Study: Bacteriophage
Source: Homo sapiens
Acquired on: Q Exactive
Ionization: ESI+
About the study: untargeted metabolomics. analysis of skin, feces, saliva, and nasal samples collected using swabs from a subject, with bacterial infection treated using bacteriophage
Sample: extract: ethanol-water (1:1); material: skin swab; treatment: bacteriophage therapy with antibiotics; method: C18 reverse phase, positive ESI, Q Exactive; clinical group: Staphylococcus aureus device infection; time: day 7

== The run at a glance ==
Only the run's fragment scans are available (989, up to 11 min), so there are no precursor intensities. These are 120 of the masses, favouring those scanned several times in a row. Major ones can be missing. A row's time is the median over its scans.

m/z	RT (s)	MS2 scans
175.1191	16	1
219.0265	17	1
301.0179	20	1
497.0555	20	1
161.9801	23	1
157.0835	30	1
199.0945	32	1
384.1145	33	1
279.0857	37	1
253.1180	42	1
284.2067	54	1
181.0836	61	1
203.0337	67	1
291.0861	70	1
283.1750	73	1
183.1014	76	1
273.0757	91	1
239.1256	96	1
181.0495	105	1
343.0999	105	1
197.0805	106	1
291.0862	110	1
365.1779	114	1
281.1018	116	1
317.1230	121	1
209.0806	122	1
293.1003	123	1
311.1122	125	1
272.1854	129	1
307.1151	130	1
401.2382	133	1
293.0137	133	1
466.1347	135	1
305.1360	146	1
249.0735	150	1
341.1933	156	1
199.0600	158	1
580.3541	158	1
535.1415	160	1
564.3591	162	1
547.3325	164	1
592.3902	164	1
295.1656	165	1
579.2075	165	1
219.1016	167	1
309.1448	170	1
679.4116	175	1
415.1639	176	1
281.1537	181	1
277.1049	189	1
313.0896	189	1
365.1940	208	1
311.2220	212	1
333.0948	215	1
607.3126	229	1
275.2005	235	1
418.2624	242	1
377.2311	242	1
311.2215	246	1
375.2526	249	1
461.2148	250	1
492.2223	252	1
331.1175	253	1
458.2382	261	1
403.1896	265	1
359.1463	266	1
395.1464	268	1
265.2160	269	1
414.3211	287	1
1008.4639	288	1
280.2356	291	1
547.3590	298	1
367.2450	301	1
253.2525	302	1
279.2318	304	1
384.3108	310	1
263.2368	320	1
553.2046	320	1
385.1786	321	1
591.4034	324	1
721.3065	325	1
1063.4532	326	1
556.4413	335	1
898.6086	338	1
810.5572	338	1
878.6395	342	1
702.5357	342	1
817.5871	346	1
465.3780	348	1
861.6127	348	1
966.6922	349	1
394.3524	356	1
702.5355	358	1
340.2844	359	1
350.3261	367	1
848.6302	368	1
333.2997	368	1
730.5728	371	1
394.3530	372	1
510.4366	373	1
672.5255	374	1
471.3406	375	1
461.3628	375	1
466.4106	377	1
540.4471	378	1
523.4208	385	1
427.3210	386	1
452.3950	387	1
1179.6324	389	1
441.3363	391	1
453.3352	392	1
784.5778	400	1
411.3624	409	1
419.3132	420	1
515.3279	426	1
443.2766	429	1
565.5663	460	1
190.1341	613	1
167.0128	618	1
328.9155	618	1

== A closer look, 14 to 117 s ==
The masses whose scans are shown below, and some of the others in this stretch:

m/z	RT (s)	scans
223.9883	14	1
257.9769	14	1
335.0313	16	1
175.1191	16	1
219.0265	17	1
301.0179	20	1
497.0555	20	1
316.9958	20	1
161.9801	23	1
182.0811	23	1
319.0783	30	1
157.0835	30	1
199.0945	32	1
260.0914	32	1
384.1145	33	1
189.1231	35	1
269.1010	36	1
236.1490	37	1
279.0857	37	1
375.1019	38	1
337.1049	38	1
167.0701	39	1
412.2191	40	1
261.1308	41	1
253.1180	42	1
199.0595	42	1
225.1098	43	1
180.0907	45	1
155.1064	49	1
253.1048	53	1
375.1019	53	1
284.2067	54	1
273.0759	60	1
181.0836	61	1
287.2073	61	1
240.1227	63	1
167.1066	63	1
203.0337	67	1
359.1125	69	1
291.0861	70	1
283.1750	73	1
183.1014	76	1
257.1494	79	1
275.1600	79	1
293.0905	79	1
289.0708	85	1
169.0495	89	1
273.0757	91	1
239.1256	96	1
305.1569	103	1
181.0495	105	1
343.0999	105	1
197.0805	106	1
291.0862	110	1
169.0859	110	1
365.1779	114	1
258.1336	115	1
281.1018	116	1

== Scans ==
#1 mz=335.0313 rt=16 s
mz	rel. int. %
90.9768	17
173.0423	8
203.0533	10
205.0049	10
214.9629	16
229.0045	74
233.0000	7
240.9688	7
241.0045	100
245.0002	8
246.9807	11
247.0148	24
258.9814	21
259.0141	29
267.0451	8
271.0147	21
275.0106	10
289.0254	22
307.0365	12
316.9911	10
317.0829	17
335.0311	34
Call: Losses from the precursor: CO to 307.0365, CH2O2 to 289.0254, CH2O2 + H2O to 271.0147.

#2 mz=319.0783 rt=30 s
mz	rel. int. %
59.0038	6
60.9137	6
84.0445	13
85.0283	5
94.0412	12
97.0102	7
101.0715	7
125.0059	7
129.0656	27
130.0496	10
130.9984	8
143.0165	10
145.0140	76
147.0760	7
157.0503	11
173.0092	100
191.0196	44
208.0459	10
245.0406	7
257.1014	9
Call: Tentative composition C12H19N2O4S2+. Another ion of the same compound would help confirm this. Estimated probability 0.71.
Peak formulas, by exact mass: 84.0445 C4H6NO+ | 85.0283 C4H5O2+ | 94.0412 C6H6O+• | 97.0102 C5H5S+ | 101.0715 C4H9N2O+ | 125.0059 C6H5OS+ loss of C6H14N2O3S | 129.0656 C5H9N2O2+ loss of C7H10O2S2 | 130.0496 C5H8NO3+ loss of C7H11NOS2 | 130.9984 C5H7S2+ loss of C7H12N2O4 | 143.0165 C6H7O2S+ loss of C6H12N2O2S | 145.0140 C6H9S2+ loss of C6H10N2O4 | 147.0760 C5H11N2O3+ loss of C7H8OS2 | 157.0503 C7H9O4+ loss of C5H10N2S2 | 173.0092 C7H9OS2+ loss of C5H10N2O3 | 191.0196 C7H11O2S2+ loss of C5H8N2O2 | 208.0459 C7H14NO2S2+ loss of C5H5NO2 | 245.0406 C9H13N2O2S2+ loss of C3H6O2

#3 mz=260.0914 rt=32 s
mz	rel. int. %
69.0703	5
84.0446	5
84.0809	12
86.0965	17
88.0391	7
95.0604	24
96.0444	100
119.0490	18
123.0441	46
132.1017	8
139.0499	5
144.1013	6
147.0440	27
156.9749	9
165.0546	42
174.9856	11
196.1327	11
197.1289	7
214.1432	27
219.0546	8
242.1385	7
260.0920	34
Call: Likely formula C14H14NO4 ([M]+, ion C14H14NO4+). Estimated probability 0.83.
Ranked candidates for C14H14NO4 [M]+: O=C(O)C(Cc1ccc(O)cc1)[n+]1cccc(O)c1 (in silico), p=0.20 | other, p=0.80
Peak formulas, by exact mass: 69.0703 C5H9+ loss of C9H5NO4 | 84.0446 C4H6NO+ loss of C10H8O3 | 88.0391 C3H6NO2+ loss of C11H8O2 | 96.0444 C5H6NO+ loss of C9H8O3 | 119.0490 C8H7O+ loss of C6H7NO3 | 123.0441 C7H7O2+ loss of C7H7NO2 | 147.0440 C9H7O2+ loss of C5H7NO2 | 165.0546 C9H9O3+ loss of C5H5NO | 260.0920 precursor

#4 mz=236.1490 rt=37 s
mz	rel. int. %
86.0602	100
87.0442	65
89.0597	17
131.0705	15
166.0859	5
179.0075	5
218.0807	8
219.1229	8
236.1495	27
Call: The ion is C10H22NO5+. Estimated probability 1.00.
Peak formulas, by exact mass: 86.0602 C4H8NO+ loss of C6H14O4 | 87.0442 C4H7O2+ loss of C6H15NO3 | 89.0597 C4H9O2+ loss of C6H13NO3 | 131.0705 C6H11O3+ loss of C4H11NO2 | 166.0859 C9H12NO2+ | 219.1229 C10H19O5+ loss of NH3 | 236.1495 precursor

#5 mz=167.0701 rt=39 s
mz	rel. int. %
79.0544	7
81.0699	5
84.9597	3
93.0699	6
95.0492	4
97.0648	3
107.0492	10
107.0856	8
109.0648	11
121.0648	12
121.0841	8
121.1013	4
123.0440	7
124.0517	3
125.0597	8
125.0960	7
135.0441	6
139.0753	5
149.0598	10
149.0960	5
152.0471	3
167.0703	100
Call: Formula only (level 4): ion C9H11O3+; adduct uncertain.
Peak formulas, by exact mass: 79.0544 C6H7+ loss of C3H4O3 | 81.0699 C6H9+ loss of C3H2O3 | 93.0699 C7H9+ loss of C2H2O3 | 95.0492 C6H7O+ loss of C3H4O2 | 97.0648 C6H9O+ loss of C3H2O2 | 107.0492 C7H7O+ loss of C2H4O2 | 109.0648 C7H9O+ loss of C2H2O2 | 121.0648 C8H9O+ loss of CH2O2 | 123.0440 C7H7O2+ loss of C2H4O | 124.0517 C7H8O2+• | 125.0597 C7H9O2+ loss of C2H2O | 135.0441 C8H7O2+ loss of CH4O | 139.0753 C8H11O2+ loss of CO | 149.0598 C9H9O2+ loss of H2O | 152.0471 C8H8O3+• | 167.0703 precursor

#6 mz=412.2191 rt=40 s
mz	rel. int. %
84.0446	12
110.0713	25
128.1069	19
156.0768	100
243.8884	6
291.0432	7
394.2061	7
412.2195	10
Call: Likely formula C18H29N5O6 ([M+H]+, ion C18H30N5O6+). Estimated probability 0.99. Class: Carboxylic acids and derivatives.
Ranked candidates for C18H29N5O6 [M+H]+: CCCCC(O)CC(=O)NC(CCC(N)=O)C(=O)NC(Cc1cnc[nH]1)C(=O)O (in silico), p=0.20 | other, p=0.80
Peak formulas, by exact mass: 84.0446 C4H6NO+ | 110.0713 C5H8N3+ | 128.1069 C7H14NO+ | 156.0768 C6H10N3O2+ | 412.2195 precursor

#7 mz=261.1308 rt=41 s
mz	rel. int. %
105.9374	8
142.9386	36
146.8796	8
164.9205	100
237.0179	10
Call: The ion is C10H22NaO6+. Another ion of the same compound would help confirm this. Much of the strong signal is not assigned to this ion.

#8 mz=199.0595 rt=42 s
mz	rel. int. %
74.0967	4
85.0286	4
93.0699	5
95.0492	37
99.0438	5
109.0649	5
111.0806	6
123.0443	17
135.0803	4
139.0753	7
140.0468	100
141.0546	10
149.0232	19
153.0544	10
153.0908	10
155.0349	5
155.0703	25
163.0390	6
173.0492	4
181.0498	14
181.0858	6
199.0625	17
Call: Likely formula C9H10O5 ([M+H]+, ion C9H11O5+). Estimated probability 0.99. Class: Benzene and substituted derivatives.
Ranked candidates for C9H10O5 [M+H]+: Syringic acid, COc1cc(C(=O)O)cc(OC)c1O, p=0.12 | 3-Hydroxy-4,5-dimethoxybenzoic acid, COc1cc(C(=O)O)cc(O)c1OC, p=0.09 | other, p=0.79
Peak formulas, by exact mass: 93.0699 C7H9+ loss of C2H2O5 | 95.0492 C6H7O+ loss of C3H4O4 | 99.0438 C5H7O2+ loss of C4H4O3 | 109.0649 C7H9O+ loss of C2H2O4 | 111.0806 C7H11O+ loss of C2O4 | 123.0443 C7H7O2+ loss of C2H4O3 | 140.0468 C7H8O3+• | 141.0546 C7H9O3+ loss of C2H2O2 | 149.0232 C8H5O3+ | 153.0544 C8H9O3+ loss of CH2O2 | 155.0349 C7H7O4+ loss of C2H4O | 155.0703 C8H11O3+ loss of CO2 | 163.0390 C9H7O3+ loss of 2 H2O | 181.0498 C9H9O4+ loss of H2O | 199.0625 precursor

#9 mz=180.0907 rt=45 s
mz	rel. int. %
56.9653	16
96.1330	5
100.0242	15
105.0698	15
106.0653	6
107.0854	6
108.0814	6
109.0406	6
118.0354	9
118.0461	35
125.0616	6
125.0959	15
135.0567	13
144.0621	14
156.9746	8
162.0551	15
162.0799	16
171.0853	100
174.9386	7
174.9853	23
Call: Losses from the precursor: H2O to 162.0799. By mass alone: 108.0814 C7H10N+, 107.0854 C8H11+, 106.0653 C7H8N+, 105.0698 C8H9+.

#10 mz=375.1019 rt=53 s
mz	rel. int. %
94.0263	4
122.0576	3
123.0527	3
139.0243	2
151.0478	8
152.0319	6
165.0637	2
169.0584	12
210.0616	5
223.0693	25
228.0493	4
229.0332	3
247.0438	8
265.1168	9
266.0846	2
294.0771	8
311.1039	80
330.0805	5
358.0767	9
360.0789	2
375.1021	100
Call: Likely formula C13H24N2O5S2 ([M+Na]+, ion C13H24N2NaO5S2+). Estimated probability 0.92. Class: Carboxylic acids and derivatives.
Peak formulas, by exact mass: 94.0263 C3H5NNaO+ | 151.0478 C5H8N2NaO2+ | 152.0319 C5H7NNaO3+ | 169.0584 C5H10N2NaO3+ | 210.0616 C7H16NO2S2+ loss of C6H8NNaO3 | 223.0693 C8H12N2NaO4+ loss of C5H12OS2 | 228.0493 C8H15NNaOS2+ loss of C5H9NO4 | 229.0332 C8H14NaO2S2+ loss of C5H10N2O3 | 247.0438 C8H16NaO3S2+ loss of C5H8N2O2 | 311.1039 C12H20N2NaO4S+ loss of CH4OS | 330.0805 C12H21NNaO4S2+ loss of CH3NO | 358.0767 C13H21NNaO5S2+ loss of NH3 | 375.1021 precursor

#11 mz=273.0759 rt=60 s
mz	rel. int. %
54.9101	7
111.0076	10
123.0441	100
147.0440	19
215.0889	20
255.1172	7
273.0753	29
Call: The ion is C15H13O5+. Estimated probability 1.00.
Peak formulas, by exact mass: 111.0076 C5H3O3+ loss of C10H10O2 | 123.0441 C7H7O2+ loss of C8H6O3 | 147.0440 C9H7O2+ loss of C6H6O3 | 273.0753 precursor

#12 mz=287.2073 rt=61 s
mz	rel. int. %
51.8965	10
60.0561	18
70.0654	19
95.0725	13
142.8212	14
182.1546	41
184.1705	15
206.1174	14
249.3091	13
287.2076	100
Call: Likely formula C13H26N4O3 ([M+H]+, ion C13H27N4O3+). Estimated probability 0.72. Class: Carboxylic acids and derivatives. A better scan would help confirm this.
Peak formulas, by exact mass: 70.0654 C4H8N+ | 182.1546 C11H20NO+ loss of C2H7N3O2 | 184.1705 C11H22NO+ loss of C2H5N3O2 | 287.2076 precursor

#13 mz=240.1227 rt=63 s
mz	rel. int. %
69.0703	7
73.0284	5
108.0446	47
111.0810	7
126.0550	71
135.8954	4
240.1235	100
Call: The ion is C12H18NO4+. Estimated probability 1.00.
Peak formulas, by exact mass: 69.0703 C5H9+ loss of C7H9NO4 | 73.0284 C3H5O2+ loss of C9H13NO2 | 108.0446 C6H6NO+ loss of C6H12O3 | 111.0810 C7H11O+ loss of C5H7NO3 | 126.0550 C6H8NO2+ loss of C6H10O2 | 240.1235 precursor

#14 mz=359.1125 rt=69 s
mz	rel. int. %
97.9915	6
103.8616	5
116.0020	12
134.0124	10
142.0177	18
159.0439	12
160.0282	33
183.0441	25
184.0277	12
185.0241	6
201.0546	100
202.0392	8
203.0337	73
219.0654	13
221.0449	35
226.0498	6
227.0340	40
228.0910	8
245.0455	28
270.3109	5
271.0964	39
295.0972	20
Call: The ion is C19H19O7+. Estimated probability 0.93.
Peak formulas, by exact mass: 159.0439 C10H7O2+ | 183.0441 C12H7O2+ loss of C7H12O5 | 201.0546 C12H9O3+ loss of C7H10O4 | 203.0337 C11H7O4+ loss of C8H12O3 | 219.0654 C12H11O4+ loss of C7H8O3 | 221.0449 C11H9O5+ loss of C8H10O2 | 227.0340 C13H7O4+ loss of C6H12O3 | 245.0455 C13H9O5+ loss of C6H10O2 | 271.0964 C16H15O4+ loss of C3H4O3 | 295.0972 C18H15O4+ loss of CH2O2 + H2O

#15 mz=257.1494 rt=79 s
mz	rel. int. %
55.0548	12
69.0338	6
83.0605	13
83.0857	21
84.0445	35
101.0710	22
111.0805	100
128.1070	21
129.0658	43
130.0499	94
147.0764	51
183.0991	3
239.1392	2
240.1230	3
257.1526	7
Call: The ion is C12H21N2O4+. Estimated probability 1.00.
Peak formulas, by exact mass: 55.0548 C4H7+ | 69.0338 C4H5O+ loss of C8H16N2O3 | 83.0605 C4H7N2+ loss of C8H14O4 | 83.0857 C6H11+ loss of C6H10N2O4 | 84.0445 C4H6NO+ loss of C8H15NO3 | 101.0710 C4H9N2O+ loss of C8H12O3 | 111.0805 C7H11O+ loss of C5H10N2O3 | 128.1070 C7H14NO+ loss of C5H7NO3 | 129.0658 C5H9N2O2+ loss of C7H12O2 | 130.0499 C5H8NO3+ loss of C7H13NO | 147.0764 C5H11N2O3+ loss of C7H10O | 257.1526 precursor

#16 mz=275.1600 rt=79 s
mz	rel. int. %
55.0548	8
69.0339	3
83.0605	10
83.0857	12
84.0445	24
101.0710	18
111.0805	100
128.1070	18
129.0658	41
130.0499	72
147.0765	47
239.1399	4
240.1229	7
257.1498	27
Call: Likely formula C12H22N2O5 ([M+H]+, ion C12H23N2O5+). Estimated probability 0.99. Class: Carboxylic acids and derivatives.
Peak formulas, by exact mass: 55.0548 C4H7+ | 83.0605 C4H7N2+ loss of C8H16O5 | 83.0857 C6H11+ loss of C6H12N2O5 | 84.0445 C4H6NO+ loss of C8H17NO4 | 101.0710 C4H9N2O+ loss of C8H14O4 | 111.0805 C7H11O+ loss of C5H12N2O4 | 128.1070 C7H14NO+ loss of C5H9NO4 | 129.0658 C5H9N2O2+ loss of C7H14O3 | 130.0499 C5H8NO3+ loss of C7H15NO2 | 147.0765 C5H11N2O3+ loss of C7H12O2 | 240.1229 C12H18NO4+ loss of H2O + NH3 | 257.1498 C12H21N2O4+ loss of H2O

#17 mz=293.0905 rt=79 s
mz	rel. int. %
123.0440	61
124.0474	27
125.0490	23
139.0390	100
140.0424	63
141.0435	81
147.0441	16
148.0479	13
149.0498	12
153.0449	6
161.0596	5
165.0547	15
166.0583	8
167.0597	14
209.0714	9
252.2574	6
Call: By mass alone: 139.0390 C7H7O3+, 123.0440 C7H7O2+.

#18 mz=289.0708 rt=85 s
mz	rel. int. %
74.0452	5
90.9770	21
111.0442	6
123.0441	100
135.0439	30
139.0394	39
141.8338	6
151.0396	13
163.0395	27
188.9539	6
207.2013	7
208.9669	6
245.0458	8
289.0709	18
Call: Likely formula C15H12O6 ([M+H]+, ion C15H13O6+). Estimated probability 0.95.
Ranked candidates: O=C1Cc2c(O)cc(O)cc2OC1c1ccc(O)c(O)c1 as [M+H]+, p=0.11 | Leucocyanidin, Oc1cc(O)c2c(c1)OC(c1ccc(O)c(O)c1)C(O)C2O as [M+H-H2O]+, p=0.06 | other, p=0.83
Peak formulas, by exact mass: 111.0442 C6H7O2+ loss of C9H6O4 | 123.0441 C7H7O2+ loss of C8H6O4 | 135.0439 C8H7O2+ loss of C7H6O4 | 139.0394 C7H7O3+ loss of C8H6O3 | 151.0396 C8H7O3+ loss of C7H6O3 | 163.0395 C9H7O3+ loss of C6H6O3 | 289.0709 precursor

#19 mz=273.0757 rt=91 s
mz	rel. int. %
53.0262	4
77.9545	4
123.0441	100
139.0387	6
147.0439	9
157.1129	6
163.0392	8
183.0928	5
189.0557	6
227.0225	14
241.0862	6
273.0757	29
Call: The ion is C15H13O5+. Estimated probability 1.00.
Peak formulas, by exact mass: 123.0441 C7H7O2+ loss of C8H6O3 | 139.0387 C7H7O3+ loss of C8H6O2 | 147.0439 C9H7O2+ loss of C6H6O3 | 163.0392 C9H7O3+ loss of C6H6O2 | 273.0757 precursor

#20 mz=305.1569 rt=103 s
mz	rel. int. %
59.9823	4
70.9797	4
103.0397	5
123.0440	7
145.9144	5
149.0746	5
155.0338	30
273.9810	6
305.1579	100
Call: The ion is C12H26NaO7+. Another ion of the same compound would help confirm this.

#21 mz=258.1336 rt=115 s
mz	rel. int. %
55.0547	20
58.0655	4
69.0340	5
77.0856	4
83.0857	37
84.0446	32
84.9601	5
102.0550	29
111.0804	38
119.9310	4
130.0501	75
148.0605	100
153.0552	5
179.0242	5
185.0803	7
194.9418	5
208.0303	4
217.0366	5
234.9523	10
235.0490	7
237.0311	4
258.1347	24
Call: The ion is C12H20NO5+. Estimated probability 1.00. Class: Carboxylic acids and derivatives.
Ranked candidates for C12H19NO5 [M+H]+: 2-[[(E)-hept-2-enoyl]amino]pentanedioic acid, CCCCC=CC(=O)NC(CCC(=O)O)C(=O)O, p=0.22 | other, p=0.78
Peak formulas, by exact mass: 55.0547 C4H7+ | 69.0340 C4H5O+ loss of C8H15NO4 | 83.0857 C6H11+ loss of C6H9NO5 | 84.0446 C4H6NO+ loss of C8H14O4 | 102.0550 C4H8NO2+ loss of C8H12O3 | 111.0804 C7H11O+ loss of C5H9NO4 | 130.0501 C5H8NO3+ loss of C7H12O2 | 148.0605 C5H10NO4+ loss of C7H10O | 153.0552 C8H9O3+ loss of C4H11NO2 | 185.0803 C9H13O4+ loss of C3H7NO | 258.1347 precursor

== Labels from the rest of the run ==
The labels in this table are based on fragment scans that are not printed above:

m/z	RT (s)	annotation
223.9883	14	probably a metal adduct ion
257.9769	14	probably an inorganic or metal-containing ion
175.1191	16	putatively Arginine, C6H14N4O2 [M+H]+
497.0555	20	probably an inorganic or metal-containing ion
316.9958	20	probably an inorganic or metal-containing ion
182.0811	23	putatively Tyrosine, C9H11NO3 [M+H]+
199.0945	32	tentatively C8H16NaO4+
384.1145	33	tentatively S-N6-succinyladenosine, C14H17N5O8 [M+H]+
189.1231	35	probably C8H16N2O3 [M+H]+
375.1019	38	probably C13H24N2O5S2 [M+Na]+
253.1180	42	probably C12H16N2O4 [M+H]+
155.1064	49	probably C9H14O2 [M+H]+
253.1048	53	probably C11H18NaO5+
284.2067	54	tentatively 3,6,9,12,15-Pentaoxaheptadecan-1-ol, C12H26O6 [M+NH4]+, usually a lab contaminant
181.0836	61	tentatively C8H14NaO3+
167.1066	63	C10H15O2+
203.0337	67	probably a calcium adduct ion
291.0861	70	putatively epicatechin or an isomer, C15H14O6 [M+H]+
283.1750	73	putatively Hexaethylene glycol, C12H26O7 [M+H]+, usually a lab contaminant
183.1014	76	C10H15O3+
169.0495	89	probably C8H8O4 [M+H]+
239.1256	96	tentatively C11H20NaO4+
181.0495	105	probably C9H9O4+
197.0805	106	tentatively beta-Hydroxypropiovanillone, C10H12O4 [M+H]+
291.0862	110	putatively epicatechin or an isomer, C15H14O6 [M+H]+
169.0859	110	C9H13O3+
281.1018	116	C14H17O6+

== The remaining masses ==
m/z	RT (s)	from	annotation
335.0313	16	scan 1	unlabelled
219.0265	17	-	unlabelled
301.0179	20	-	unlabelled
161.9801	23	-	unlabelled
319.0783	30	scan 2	tentatively C12H19N2O4S2+
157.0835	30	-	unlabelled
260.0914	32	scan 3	probably C14H14NO4 [M]+
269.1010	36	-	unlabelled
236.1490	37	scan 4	C10H22NO5+
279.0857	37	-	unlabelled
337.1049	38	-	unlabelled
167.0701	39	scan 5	C9H11O3+
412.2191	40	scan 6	probably C18H29N5O6 [M+H]+
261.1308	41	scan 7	probably C10H22NaO6+ (the spectrum may be mixed)
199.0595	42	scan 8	probably C9H10O5 [M+H]+
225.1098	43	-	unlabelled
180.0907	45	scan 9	unlabelled
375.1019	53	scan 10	probably C13H24N2O5S2 [M+Na]+
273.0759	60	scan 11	C15H13O5+
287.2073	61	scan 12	probably C13H26N4O3 [M+H]+
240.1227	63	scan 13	C12H18NO4+
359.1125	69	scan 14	C19H19O7+
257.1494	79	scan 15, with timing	probably [M+H-H2O]+ of the molecule that gives 275.1600 (C12H22N2O5)
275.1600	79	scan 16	probably C12H22N2O5 [M+H]+
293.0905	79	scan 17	unlabelled
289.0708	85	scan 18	probably C15H12O6 [M+H]+
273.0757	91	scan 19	C15H13O5+
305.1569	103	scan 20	probably C12H26NaO7+
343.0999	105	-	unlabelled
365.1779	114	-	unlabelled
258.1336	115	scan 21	C12H20NO5+

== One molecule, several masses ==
- At 79 s, 2 masses probably come from one molecule, C12H22N2O5: 275.1600 [M+H]+ and 257.1494 [M+H-H2O]+.